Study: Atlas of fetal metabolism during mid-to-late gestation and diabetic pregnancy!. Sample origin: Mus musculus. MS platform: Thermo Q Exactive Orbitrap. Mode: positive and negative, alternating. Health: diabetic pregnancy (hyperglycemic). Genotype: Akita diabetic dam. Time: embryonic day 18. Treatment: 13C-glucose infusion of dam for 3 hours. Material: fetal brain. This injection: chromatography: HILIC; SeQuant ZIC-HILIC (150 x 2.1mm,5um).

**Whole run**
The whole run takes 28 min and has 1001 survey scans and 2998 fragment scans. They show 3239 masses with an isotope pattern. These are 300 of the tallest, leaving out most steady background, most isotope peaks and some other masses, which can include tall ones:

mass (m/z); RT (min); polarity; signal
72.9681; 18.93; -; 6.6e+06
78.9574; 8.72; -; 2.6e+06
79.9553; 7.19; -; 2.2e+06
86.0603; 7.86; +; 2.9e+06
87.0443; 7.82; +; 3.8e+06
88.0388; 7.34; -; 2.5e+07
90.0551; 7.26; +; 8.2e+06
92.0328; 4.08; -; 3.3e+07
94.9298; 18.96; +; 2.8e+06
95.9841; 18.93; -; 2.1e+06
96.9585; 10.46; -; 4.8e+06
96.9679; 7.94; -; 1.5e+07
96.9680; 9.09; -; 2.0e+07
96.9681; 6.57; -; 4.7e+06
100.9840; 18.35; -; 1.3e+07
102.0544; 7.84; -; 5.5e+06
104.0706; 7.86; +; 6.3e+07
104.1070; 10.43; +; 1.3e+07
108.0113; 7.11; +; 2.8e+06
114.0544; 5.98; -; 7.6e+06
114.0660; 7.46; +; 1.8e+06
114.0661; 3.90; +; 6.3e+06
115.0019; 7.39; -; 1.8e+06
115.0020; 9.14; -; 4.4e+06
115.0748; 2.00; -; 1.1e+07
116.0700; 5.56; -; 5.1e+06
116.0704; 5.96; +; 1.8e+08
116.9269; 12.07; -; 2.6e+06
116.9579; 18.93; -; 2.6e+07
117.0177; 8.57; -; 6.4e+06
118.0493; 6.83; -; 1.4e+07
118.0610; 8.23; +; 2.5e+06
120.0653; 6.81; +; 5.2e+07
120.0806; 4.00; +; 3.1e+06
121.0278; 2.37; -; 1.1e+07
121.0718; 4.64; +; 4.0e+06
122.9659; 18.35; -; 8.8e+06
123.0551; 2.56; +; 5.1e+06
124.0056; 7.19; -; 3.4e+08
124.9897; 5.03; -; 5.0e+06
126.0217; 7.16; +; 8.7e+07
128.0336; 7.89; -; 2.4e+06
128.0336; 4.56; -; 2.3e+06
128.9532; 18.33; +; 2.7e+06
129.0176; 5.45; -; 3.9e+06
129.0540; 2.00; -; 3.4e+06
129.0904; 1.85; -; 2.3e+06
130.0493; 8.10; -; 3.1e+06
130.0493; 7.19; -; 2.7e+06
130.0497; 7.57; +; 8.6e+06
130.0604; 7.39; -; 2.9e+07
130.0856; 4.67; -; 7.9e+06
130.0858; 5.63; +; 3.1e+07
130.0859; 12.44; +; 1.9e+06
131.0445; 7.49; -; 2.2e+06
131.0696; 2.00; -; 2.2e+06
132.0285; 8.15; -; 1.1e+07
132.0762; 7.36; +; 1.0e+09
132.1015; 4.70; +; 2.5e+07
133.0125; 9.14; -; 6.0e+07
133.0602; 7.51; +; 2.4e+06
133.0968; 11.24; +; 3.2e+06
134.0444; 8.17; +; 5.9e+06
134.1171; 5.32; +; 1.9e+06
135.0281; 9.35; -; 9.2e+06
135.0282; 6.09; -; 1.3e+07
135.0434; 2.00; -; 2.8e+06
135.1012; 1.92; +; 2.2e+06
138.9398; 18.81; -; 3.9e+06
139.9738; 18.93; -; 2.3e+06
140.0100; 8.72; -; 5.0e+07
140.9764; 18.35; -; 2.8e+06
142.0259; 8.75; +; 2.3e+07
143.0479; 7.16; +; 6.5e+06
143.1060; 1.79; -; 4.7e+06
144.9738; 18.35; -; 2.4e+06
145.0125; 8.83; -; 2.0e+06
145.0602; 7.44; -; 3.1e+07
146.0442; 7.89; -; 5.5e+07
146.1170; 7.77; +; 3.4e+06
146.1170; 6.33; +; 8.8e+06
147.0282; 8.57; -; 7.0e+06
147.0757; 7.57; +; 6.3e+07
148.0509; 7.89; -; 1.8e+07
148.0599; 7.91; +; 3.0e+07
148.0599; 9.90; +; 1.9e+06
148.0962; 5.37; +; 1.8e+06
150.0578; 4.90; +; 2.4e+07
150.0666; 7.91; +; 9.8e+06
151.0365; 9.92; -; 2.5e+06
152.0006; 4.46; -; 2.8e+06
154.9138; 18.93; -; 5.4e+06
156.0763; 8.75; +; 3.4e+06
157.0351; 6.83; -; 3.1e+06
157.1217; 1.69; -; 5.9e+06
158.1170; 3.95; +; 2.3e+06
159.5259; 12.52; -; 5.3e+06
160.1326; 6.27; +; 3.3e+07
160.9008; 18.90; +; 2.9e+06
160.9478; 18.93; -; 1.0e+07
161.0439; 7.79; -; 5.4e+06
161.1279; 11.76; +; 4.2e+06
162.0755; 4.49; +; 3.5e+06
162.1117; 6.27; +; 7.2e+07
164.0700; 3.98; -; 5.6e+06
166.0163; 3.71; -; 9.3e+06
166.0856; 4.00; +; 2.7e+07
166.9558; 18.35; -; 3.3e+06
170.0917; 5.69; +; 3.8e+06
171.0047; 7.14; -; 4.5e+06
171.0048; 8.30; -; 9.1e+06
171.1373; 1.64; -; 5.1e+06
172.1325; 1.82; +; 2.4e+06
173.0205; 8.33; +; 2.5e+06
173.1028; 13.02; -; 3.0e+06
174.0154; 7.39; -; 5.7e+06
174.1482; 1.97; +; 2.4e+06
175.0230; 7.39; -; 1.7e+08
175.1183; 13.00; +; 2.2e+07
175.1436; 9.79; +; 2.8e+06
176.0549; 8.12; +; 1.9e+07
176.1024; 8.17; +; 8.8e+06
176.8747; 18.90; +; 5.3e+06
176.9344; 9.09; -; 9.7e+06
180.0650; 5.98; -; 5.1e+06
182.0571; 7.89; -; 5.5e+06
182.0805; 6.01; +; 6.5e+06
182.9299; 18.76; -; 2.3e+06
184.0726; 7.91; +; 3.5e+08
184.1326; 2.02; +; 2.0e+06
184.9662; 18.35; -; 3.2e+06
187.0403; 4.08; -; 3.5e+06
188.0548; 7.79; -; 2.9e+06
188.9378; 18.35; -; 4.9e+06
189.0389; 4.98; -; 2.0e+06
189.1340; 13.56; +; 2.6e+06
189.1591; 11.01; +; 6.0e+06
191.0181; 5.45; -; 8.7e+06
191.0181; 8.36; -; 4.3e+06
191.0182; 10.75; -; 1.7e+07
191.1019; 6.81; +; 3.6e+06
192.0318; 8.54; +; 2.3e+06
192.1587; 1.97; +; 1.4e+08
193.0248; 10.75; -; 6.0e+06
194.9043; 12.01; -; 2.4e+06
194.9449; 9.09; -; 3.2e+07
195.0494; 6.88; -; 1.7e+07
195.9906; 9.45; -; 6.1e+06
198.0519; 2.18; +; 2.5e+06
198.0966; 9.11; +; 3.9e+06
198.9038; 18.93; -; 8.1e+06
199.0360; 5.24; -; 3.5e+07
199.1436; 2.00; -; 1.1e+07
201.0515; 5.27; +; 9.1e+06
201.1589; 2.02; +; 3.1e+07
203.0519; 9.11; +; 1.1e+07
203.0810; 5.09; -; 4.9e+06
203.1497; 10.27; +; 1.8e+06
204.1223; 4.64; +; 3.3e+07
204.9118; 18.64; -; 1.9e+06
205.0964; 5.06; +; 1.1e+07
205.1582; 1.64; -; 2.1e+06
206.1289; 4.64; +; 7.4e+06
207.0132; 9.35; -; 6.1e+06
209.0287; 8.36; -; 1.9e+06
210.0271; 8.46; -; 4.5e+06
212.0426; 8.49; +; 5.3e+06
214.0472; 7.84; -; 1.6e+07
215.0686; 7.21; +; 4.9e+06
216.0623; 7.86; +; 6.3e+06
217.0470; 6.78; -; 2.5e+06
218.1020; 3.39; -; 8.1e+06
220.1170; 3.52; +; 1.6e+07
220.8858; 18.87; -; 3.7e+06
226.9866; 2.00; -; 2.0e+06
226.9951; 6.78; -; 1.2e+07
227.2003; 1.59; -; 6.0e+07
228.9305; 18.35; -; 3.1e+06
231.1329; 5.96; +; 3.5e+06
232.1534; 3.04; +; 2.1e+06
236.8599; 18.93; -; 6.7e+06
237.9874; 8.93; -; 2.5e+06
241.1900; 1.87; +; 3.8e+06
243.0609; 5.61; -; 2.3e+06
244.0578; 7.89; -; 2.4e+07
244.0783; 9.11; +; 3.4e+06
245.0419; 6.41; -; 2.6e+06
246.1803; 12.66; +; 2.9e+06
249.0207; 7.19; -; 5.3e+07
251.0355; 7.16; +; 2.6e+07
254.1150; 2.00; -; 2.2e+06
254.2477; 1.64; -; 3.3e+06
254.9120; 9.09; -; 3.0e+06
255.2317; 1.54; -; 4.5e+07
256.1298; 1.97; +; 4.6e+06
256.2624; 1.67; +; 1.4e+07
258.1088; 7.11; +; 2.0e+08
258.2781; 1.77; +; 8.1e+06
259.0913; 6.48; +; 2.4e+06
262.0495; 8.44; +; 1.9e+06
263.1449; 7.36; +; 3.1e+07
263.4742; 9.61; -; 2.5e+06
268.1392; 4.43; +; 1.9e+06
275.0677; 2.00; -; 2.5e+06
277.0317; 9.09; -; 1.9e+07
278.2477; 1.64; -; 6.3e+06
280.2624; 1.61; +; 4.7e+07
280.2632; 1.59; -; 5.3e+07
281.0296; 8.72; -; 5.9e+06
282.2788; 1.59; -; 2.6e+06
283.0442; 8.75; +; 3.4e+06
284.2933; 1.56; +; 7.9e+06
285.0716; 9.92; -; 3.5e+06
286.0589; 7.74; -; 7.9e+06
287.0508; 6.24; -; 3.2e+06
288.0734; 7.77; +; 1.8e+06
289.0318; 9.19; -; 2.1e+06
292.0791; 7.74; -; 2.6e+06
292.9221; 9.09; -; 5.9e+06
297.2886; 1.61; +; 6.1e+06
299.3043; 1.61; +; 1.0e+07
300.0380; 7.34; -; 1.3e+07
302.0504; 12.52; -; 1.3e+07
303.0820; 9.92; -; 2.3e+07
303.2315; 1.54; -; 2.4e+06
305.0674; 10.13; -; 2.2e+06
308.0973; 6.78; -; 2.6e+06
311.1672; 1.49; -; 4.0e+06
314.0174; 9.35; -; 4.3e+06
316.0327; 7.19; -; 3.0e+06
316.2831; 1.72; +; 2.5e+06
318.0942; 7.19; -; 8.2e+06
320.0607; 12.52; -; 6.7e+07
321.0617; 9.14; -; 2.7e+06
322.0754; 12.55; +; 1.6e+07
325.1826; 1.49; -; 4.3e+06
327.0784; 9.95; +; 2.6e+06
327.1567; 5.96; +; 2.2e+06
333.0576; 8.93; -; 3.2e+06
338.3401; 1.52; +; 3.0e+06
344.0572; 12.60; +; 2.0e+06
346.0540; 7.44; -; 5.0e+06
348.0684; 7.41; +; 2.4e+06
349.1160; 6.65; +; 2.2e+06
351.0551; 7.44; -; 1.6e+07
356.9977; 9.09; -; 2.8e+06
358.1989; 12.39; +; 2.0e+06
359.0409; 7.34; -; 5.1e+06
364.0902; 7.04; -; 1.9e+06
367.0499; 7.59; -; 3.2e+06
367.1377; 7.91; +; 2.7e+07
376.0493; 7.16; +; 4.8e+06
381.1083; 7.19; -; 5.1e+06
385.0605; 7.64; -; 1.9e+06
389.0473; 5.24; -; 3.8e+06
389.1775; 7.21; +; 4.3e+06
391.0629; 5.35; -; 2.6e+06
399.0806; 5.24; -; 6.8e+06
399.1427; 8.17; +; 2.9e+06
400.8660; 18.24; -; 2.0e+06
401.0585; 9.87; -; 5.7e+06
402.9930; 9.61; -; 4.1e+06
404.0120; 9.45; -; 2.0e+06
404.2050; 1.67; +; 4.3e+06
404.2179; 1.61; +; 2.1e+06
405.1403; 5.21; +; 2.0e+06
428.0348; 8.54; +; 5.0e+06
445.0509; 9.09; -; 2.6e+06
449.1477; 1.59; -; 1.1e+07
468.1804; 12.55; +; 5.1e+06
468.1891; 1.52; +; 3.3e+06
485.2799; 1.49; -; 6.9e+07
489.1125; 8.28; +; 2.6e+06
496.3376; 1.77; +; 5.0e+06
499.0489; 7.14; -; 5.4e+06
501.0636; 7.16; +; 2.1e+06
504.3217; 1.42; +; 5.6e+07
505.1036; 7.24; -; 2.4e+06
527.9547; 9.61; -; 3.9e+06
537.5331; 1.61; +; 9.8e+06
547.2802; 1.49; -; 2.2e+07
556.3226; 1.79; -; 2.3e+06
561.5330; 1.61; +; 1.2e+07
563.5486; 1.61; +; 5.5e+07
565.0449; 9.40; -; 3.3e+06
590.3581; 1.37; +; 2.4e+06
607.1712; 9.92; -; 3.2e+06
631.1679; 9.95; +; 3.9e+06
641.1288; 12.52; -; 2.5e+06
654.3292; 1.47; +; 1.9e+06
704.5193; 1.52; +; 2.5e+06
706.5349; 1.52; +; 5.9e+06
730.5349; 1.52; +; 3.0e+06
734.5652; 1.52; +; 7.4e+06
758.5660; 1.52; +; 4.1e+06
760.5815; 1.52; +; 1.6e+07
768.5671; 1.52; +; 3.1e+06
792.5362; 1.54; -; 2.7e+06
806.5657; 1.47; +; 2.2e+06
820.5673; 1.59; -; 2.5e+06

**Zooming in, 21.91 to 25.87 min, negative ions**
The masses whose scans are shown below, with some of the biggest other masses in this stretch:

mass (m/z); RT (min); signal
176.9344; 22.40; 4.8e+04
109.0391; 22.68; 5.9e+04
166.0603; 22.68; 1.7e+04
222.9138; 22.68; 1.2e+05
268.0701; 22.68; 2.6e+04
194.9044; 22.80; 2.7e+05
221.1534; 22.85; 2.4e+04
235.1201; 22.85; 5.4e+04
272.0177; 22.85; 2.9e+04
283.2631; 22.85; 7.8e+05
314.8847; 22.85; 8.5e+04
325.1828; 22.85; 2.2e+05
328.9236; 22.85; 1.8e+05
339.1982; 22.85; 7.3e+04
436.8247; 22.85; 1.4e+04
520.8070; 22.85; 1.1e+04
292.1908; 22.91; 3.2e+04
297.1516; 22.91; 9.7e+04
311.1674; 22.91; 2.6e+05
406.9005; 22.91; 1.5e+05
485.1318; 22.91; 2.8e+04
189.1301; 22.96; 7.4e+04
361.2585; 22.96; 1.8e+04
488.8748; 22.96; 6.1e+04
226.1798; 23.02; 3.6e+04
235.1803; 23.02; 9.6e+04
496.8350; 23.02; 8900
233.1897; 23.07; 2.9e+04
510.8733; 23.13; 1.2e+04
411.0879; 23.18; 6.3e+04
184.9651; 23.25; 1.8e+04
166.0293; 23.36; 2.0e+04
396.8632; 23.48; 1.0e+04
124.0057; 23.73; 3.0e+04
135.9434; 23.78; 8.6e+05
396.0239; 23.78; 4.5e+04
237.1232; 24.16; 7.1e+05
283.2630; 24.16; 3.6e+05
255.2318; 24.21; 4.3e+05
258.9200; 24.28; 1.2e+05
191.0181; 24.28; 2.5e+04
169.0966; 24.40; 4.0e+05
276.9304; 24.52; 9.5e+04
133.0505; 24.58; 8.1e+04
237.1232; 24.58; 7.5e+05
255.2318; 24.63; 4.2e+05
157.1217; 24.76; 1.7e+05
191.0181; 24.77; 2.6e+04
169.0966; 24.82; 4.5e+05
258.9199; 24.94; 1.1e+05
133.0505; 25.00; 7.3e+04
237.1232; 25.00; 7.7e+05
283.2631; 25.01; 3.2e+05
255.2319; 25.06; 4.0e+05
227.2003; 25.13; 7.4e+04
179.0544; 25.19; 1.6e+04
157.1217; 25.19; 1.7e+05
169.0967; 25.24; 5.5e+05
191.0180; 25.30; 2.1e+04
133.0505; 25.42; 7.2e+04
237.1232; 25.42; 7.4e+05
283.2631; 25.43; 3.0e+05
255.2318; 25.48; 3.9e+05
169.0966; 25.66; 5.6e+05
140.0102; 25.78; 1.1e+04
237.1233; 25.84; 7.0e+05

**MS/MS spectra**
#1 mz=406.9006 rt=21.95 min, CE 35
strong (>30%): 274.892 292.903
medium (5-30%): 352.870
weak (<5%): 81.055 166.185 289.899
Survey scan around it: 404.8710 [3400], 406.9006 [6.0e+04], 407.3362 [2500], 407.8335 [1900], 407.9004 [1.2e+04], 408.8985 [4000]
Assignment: Reads as inorganic or metal-containing ion. Estimated probability 0.80.

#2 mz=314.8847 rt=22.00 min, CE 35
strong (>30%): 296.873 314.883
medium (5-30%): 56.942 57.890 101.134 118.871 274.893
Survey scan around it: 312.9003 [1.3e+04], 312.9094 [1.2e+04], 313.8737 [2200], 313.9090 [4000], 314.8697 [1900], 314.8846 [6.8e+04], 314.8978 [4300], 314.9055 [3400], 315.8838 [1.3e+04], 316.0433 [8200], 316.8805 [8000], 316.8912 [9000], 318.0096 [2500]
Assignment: Reads as inorganic or metal-containing ion. Estimated probability 0.65.

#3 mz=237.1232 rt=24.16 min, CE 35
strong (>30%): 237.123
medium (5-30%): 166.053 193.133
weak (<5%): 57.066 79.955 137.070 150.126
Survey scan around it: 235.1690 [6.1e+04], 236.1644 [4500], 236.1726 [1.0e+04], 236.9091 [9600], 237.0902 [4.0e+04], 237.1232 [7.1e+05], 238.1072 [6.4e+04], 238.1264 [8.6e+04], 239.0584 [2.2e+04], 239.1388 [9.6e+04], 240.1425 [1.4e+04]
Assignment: Best ion formula, uncertain: C12H17N2O3-.

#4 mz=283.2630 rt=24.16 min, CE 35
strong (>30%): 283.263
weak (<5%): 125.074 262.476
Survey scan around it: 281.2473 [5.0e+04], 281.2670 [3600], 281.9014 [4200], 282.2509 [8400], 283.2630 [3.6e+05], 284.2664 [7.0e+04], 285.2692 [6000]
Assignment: Best ion formula, uncertain: C18H35O2-. This scan alone may not settle the call.

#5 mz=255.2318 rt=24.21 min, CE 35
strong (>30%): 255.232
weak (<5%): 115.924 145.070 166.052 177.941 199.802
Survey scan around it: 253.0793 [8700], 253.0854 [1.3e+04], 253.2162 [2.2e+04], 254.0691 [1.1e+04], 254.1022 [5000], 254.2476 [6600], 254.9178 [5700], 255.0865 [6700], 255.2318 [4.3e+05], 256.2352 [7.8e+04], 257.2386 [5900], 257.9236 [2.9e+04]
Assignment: Best ion formula, uncertain: C16H31O2-.

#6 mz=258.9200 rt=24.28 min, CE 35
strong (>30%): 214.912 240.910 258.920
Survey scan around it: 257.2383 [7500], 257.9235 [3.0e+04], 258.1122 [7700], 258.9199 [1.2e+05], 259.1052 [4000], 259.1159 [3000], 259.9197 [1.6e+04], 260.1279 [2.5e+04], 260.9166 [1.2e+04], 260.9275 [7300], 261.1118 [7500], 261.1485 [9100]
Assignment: Reads as inorganic or metal-containing ion. Estimated probability 0.80.

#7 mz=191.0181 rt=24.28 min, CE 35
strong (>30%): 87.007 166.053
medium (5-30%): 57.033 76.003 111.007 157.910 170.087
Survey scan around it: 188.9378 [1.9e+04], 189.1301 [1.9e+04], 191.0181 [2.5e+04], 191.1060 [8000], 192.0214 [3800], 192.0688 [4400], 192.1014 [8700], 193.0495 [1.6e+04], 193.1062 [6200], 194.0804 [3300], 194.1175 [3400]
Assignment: Best ion formula, uncertain: C6H7O7-. Much of the strong signal is not assigned to this ion.

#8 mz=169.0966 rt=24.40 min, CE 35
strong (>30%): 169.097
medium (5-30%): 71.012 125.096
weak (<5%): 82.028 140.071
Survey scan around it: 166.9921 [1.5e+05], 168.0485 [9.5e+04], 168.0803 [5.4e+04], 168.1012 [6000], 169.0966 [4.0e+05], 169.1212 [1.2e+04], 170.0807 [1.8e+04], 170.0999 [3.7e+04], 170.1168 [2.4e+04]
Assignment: Composition C8H13N2O2-; not identified further. This scan alone may not settle the call.

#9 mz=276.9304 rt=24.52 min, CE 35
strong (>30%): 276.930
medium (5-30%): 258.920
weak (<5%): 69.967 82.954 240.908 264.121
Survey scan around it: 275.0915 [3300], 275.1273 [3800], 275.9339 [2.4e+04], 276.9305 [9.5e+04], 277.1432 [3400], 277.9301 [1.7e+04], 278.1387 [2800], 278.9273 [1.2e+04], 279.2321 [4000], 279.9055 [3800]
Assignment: Reads as inorganic or metal-containing ion. Estimated probability 0.65.

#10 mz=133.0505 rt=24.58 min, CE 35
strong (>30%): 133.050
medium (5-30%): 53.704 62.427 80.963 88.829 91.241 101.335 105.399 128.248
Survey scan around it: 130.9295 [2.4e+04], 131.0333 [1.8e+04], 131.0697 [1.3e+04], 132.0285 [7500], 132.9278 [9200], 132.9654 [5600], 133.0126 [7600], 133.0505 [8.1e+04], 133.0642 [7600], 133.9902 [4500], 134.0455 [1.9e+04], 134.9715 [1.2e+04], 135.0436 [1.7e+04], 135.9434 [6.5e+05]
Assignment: Composition C5H9O4-; not identified further. This scan alone may not settle the call.

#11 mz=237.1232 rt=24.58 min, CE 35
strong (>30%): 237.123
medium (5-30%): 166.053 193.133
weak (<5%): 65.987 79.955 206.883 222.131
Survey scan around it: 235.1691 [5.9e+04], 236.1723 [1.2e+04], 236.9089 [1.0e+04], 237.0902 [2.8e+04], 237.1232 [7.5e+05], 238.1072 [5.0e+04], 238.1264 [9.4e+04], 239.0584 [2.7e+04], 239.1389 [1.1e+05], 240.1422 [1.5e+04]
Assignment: Best ion formula, uncertain: C12H17N2O3-. This scan alone may not settle the call.

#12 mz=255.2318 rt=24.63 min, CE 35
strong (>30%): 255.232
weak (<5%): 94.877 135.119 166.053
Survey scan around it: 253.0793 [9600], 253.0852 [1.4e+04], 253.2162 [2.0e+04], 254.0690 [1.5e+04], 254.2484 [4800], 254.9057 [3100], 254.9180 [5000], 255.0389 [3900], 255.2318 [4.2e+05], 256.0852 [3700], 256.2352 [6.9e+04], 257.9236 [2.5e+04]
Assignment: Composition C16H31O2-; not identified further.

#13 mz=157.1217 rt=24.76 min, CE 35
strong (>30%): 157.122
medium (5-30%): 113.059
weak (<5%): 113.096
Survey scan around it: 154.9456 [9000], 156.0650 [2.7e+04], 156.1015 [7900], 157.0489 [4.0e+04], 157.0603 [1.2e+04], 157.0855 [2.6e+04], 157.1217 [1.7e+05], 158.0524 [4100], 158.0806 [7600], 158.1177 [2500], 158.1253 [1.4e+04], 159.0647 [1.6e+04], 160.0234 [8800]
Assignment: Composition C9H17O2-; not identified further. This scan alone may not settle the call.

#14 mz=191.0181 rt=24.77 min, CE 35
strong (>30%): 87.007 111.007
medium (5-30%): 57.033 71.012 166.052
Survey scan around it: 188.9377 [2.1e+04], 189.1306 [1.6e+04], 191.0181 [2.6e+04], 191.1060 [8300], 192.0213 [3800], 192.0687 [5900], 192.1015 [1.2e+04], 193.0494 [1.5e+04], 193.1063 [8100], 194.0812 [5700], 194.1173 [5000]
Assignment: [M-H]- of C6H8O7; best candidate, uncertain: Citric acid, O=C(O)CC(O)(CC(=O)O)C(=O)O. Much of the strong signal is not assigned to this ion.

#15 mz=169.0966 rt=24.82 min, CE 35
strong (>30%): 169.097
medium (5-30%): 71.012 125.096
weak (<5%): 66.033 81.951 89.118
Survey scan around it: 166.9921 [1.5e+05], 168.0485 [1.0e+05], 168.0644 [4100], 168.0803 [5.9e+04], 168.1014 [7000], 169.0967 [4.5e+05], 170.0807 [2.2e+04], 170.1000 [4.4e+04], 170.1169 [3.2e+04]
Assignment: Best ion formula, uncertain: C8H13N2O2-. The call may need more than this one scan.

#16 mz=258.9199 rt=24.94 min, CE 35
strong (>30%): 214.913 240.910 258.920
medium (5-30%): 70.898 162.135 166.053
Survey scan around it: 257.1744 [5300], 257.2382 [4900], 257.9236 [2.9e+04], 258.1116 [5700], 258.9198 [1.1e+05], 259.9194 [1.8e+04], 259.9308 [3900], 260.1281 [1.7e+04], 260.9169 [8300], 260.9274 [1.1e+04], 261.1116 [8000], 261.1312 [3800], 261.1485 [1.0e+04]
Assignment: Reads as inorganic or metal-containing ion. This scan alone may not settle the call. Estimated probability 0.78.

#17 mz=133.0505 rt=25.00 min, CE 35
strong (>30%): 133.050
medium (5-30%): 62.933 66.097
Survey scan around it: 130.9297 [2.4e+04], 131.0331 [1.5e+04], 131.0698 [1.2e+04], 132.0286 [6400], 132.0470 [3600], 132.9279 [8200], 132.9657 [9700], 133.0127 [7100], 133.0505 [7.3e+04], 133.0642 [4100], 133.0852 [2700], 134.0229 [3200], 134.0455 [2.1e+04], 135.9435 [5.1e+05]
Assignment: Best ion formula, uncertain: C5H9O4-. This scan alone may not settle the call.

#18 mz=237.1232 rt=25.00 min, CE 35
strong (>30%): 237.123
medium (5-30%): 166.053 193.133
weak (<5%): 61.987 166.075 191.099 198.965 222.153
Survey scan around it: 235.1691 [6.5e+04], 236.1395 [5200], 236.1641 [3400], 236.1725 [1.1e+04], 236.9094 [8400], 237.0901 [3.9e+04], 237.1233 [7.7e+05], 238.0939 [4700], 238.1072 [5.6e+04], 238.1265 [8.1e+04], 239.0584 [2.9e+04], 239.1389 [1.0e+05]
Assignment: Best ion formula, uncertain: C12H17N2O3-. This scan alone may not settle the call.

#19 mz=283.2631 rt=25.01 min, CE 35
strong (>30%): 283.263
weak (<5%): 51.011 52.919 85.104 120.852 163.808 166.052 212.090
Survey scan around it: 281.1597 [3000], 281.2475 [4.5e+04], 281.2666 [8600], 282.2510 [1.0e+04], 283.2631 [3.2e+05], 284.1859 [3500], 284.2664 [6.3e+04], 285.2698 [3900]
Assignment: Best ion formula, uncertain: C18H35O2-.

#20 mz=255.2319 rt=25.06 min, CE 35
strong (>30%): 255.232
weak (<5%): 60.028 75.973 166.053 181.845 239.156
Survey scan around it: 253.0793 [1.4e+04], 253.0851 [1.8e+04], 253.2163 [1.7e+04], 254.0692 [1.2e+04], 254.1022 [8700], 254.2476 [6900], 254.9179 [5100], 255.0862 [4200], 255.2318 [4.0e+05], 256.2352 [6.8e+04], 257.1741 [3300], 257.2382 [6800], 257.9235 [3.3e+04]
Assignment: Composition C16H31O2-; not identified further.

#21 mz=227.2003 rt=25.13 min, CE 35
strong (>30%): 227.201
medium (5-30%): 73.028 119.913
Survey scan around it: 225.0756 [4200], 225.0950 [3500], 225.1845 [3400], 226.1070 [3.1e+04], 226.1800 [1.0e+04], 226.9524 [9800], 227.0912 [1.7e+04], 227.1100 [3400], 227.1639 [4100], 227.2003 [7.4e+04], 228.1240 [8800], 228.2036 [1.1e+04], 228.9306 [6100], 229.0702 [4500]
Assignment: Best ion formula, uncertain: C14H27O2-. This scan alone may not settle the call.

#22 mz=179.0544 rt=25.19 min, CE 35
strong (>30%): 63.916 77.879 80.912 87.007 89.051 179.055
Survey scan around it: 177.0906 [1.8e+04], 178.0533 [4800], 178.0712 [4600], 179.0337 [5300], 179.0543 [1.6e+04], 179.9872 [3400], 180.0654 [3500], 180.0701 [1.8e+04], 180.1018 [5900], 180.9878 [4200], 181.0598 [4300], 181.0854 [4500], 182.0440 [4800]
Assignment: Best ion formula, uncertain: C6H11O6-. This ion alone may not settle the call. Much of the strong signal is not assigned to this ion.

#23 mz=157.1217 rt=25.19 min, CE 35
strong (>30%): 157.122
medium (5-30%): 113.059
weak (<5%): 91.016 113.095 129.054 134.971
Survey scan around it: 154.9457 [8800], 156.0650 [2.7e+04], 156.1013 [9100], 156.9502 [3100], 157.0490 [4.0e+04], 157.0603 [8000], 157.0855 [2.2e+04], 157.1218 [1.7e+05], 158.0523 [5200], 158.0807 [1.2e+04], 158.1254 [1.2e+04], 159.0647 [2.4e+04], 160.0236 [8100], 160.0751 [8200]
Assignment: Best ion formula, uncertain: C9H17O2-. This scan alone may not settle the call.

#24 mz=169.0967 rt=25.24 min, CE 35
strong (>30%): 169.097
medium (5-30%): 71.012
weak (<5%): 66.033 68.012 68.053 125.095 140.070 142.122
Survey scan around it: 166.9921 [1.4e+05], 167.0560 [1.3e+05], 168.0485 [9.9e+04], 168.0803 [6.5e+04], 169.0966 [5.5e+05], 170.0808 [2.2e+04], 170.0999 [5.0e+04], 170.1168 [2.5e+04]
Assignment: Composition C8H13N2O2-; not identified further. This scan alone may not settle the call.

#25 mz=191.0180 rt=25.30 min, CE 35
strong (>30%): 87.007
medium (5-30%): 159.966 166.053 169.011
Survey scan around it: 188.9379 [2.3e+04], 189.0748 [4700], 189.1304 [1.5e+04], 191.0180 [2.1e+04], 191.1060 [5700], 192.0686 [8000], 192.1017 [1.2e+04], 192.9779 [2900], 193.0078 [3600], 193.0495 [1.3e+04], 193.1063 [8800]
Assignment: Composition C6H7O7-; not identified further. This scan alone may not settle the call. Much of the strong signal is not assigned to this ion.

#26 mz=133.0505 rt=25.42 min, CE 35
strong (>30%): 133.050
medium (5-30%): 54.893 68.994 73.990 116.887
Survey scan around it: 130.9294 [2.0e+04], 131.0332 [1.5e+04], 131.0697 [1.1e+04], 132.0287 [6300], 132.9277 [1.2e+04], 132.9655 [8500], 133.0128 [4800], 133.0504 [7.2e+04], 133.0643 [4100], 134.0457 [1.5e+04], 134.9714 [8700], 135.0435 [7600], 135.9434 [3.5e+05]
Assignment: Best ion formula, uncertain: C5H9O4-.

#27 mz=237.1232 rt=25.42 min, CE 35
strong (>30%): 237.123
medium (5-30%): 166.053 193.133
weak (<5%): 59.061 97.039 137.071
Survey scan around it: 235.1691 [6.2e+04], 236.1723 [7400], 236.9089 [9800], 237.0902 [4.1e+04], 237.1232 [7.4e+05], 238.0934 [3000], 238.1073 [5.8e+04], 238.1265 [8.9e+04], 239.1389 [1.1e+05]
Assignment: Best ion formula, uncertain: C12H17N2O3-. This scan alone may not settle the call.

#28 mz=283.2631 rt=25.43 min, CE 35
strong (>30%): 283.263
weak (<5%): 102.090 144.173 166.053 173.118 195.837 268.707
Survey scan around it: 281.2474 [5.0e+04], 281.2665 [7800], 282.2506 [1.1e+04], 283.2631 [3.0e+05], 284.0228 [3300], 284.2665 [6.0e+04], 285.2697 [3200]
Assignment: Best ion formula, uncertain: C18H35O2-.

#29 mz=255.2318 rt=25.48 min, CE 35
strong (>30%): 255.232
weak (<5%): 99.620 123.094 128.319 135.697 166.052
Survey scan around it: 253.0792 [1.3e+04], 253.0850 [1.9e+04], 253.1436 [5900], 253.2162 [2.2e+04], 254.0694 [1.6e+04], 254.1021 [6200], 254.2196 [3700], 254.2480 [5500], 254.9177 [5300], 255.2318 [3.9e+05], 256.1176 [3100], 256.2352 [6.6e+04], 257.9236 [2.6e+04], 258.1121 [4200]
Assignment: Composition C16H31O2-; not identified further. This scan alone may not settle the call.

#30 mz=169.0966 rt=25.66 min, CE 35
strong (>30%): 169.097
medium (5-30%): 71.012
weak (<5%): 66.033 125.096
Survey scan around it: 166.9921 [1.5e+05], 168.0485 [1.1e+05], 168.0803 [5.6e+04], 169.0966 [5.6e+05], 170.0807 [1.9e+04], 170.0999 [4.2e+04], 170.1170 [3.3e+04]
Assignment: Best ion formula, uncertain: C8H13N2O2-. The call may need more than this one scan.

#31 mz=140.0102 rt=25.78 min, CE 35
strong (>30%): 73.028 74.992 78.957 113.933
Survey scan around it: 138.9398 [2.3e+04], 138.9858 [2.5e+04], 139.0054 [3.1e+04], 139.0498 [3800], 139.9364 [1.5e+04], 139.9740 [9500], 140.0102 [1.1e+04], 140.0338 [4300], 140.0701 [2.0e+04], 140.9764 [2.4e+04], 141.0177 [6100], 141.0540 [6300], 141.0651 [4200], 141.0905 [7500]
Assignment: Reads as inorganic or metal-containing ion. Estimated probability 0.80. The spectrum may be mixed.

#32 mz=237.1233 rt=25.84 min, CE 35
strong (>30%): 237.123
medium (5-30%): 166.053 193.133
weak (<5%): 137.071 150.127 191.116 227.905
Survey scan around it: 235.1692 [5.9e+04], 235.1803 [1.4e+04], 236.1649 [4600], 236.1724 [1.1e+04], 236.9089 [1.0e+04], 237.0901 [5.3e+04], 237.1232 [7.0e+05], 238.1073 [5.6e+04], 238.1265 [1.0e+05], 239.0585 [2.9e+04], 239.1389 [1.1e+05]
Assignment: Best ion formula, uncertain: C12H17N2O3-.

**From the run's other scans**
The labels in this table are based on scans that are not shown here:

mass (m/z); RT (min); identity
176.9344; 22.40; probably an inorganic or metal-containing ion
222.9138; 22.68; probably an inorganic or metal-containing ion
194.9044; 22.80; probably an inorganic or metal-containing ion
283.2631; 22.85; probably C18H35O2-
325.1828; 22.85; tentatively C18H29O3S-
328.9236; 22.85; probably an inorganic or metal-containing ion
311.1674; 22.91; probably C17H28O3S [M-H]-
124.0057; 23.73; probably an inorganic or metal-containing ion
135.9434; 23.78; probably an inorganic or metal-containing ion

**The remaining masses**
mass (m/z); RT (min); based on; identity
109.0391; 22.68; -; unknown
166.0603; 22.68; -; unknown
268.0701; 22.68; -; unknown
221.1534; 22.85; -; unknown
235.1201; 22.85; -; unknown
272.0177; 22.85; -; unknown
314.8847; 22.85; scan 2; probably an inorganic or metal-containing ion
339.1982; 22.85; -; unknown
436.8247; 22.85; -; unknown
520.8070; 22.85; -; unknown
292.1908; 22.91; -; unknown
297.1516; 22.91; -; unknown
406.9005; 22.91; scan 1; probably an inorganic or metal-containing ion
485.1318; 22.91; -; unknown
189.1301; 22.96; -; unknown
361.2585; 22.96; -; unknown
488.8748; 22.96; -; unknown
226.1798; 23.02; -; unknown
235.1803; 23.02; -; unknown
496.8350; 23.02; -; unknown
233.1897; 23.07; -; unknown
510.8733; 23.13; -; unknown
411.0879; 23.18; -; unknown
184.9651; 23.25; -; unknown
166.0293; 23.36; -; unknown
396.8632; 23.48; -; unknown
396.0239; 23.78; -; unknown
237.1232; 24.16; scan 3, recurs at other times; tentatively C12H17N2O3- (perhaps background, or a peak's tail)
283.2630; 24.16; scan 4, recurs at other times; tentatively C18H35O2- (perhaps background, or a peak's tail)
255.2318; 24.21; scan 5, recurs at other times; tentatively C16H31O2- (perhaps background, or a peak's tail)
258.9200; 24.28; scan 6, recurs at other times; probably an inorganic or metal-containing ion (perhaps background, or a peak's tail)
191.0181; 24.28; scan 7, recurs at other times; tentatively C6H7O7- (the spectrum may be mixed) (perhaps background, or a peak's tail)
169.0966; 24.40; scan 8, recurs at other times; probably C8H13N2O2- (perhaps background, or a peak's tail)
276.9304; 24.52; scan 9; probably an inorganic or metal-containing ion
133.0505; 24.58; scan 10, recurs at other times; probably C5H9O4- (perhaps background, or a peak's tail)
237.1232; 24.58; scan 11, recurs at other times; tentatively C12H17N2O3- (perhaps background, or a peak's tail)
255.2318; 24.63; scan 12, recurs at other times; probably C16H31O2- (perhaps background, or a peak's tail)
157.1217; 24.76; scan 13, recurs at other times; probably C9H17O2- (perhaps background, or a peak's tail)
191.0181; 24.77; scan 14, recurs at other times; tentatively Citric acid, C6H8O7 [M-H]- (the spectrum may be mixed) (perhaps background, or a peak's tail)
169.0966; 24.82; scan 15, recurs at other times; tentatively C8H13N2O2- (perhaps background, or a peak's tail)
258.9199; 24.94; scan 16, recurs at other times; probably an inorganic or metal-containing ion (perhaps background, or a peak's tail)
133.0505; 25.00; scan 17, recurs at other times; tentatively C5H9O4- (perhaps background, or a peak's tail)
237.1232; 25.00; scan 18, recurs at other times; tentatively C12H17N2O3- (perhaps background, or a peak's tail)
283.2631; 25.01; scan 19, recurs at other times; tentatively C18H35O2- (perhaps background, or a peak's tail)
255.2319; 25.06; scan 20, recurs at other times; probably C16H31O2- (perhaps background, or a peak's tail)
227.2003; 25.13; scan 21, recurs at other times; tentatively C14H27O2- (perhaps background, or a peak's tail)
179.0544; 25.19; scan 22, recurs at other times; tentatively C6H11O6- (the spectrum may be mixed) (perhaps background, or a peak's tail)
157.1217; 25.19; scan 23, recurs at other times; tentatively C9H17O2- (perhaps background, or a peak's tail)
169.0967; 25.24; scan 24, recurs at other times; probably C8H13N2O2- (perhaps background, or a peak's tail)
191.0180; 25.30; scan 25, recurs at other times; probably C6H7O7- (the spectrum may be mixed) (perhaps background, or a peak's tail)
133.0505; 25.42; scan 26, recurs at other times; tentatively C5H9O4- (perhaps background, or a peak's tail)
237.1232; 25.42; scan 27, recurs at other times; tentatively C12H17N2O3- (perhaps background, or a peak's tail)
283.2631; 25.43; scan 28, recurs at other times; tentatively C18H35O2- (perhaps background, or a peak's tail)
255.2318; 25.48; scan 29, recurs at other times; probably C16H31O2- (perhaps background, or a peak's tail)
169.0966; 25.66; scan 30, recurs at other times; tentatively C8H13N2O2- (perhaps background, or a peak's tail)
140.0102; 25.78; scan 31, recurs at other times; probably an inorganic or metal-containing ion (perhaps background, or a peak's tail)
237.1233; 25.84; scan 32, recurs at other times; tentatively C12H17N2O3- (perhaps background, or a peak's tail)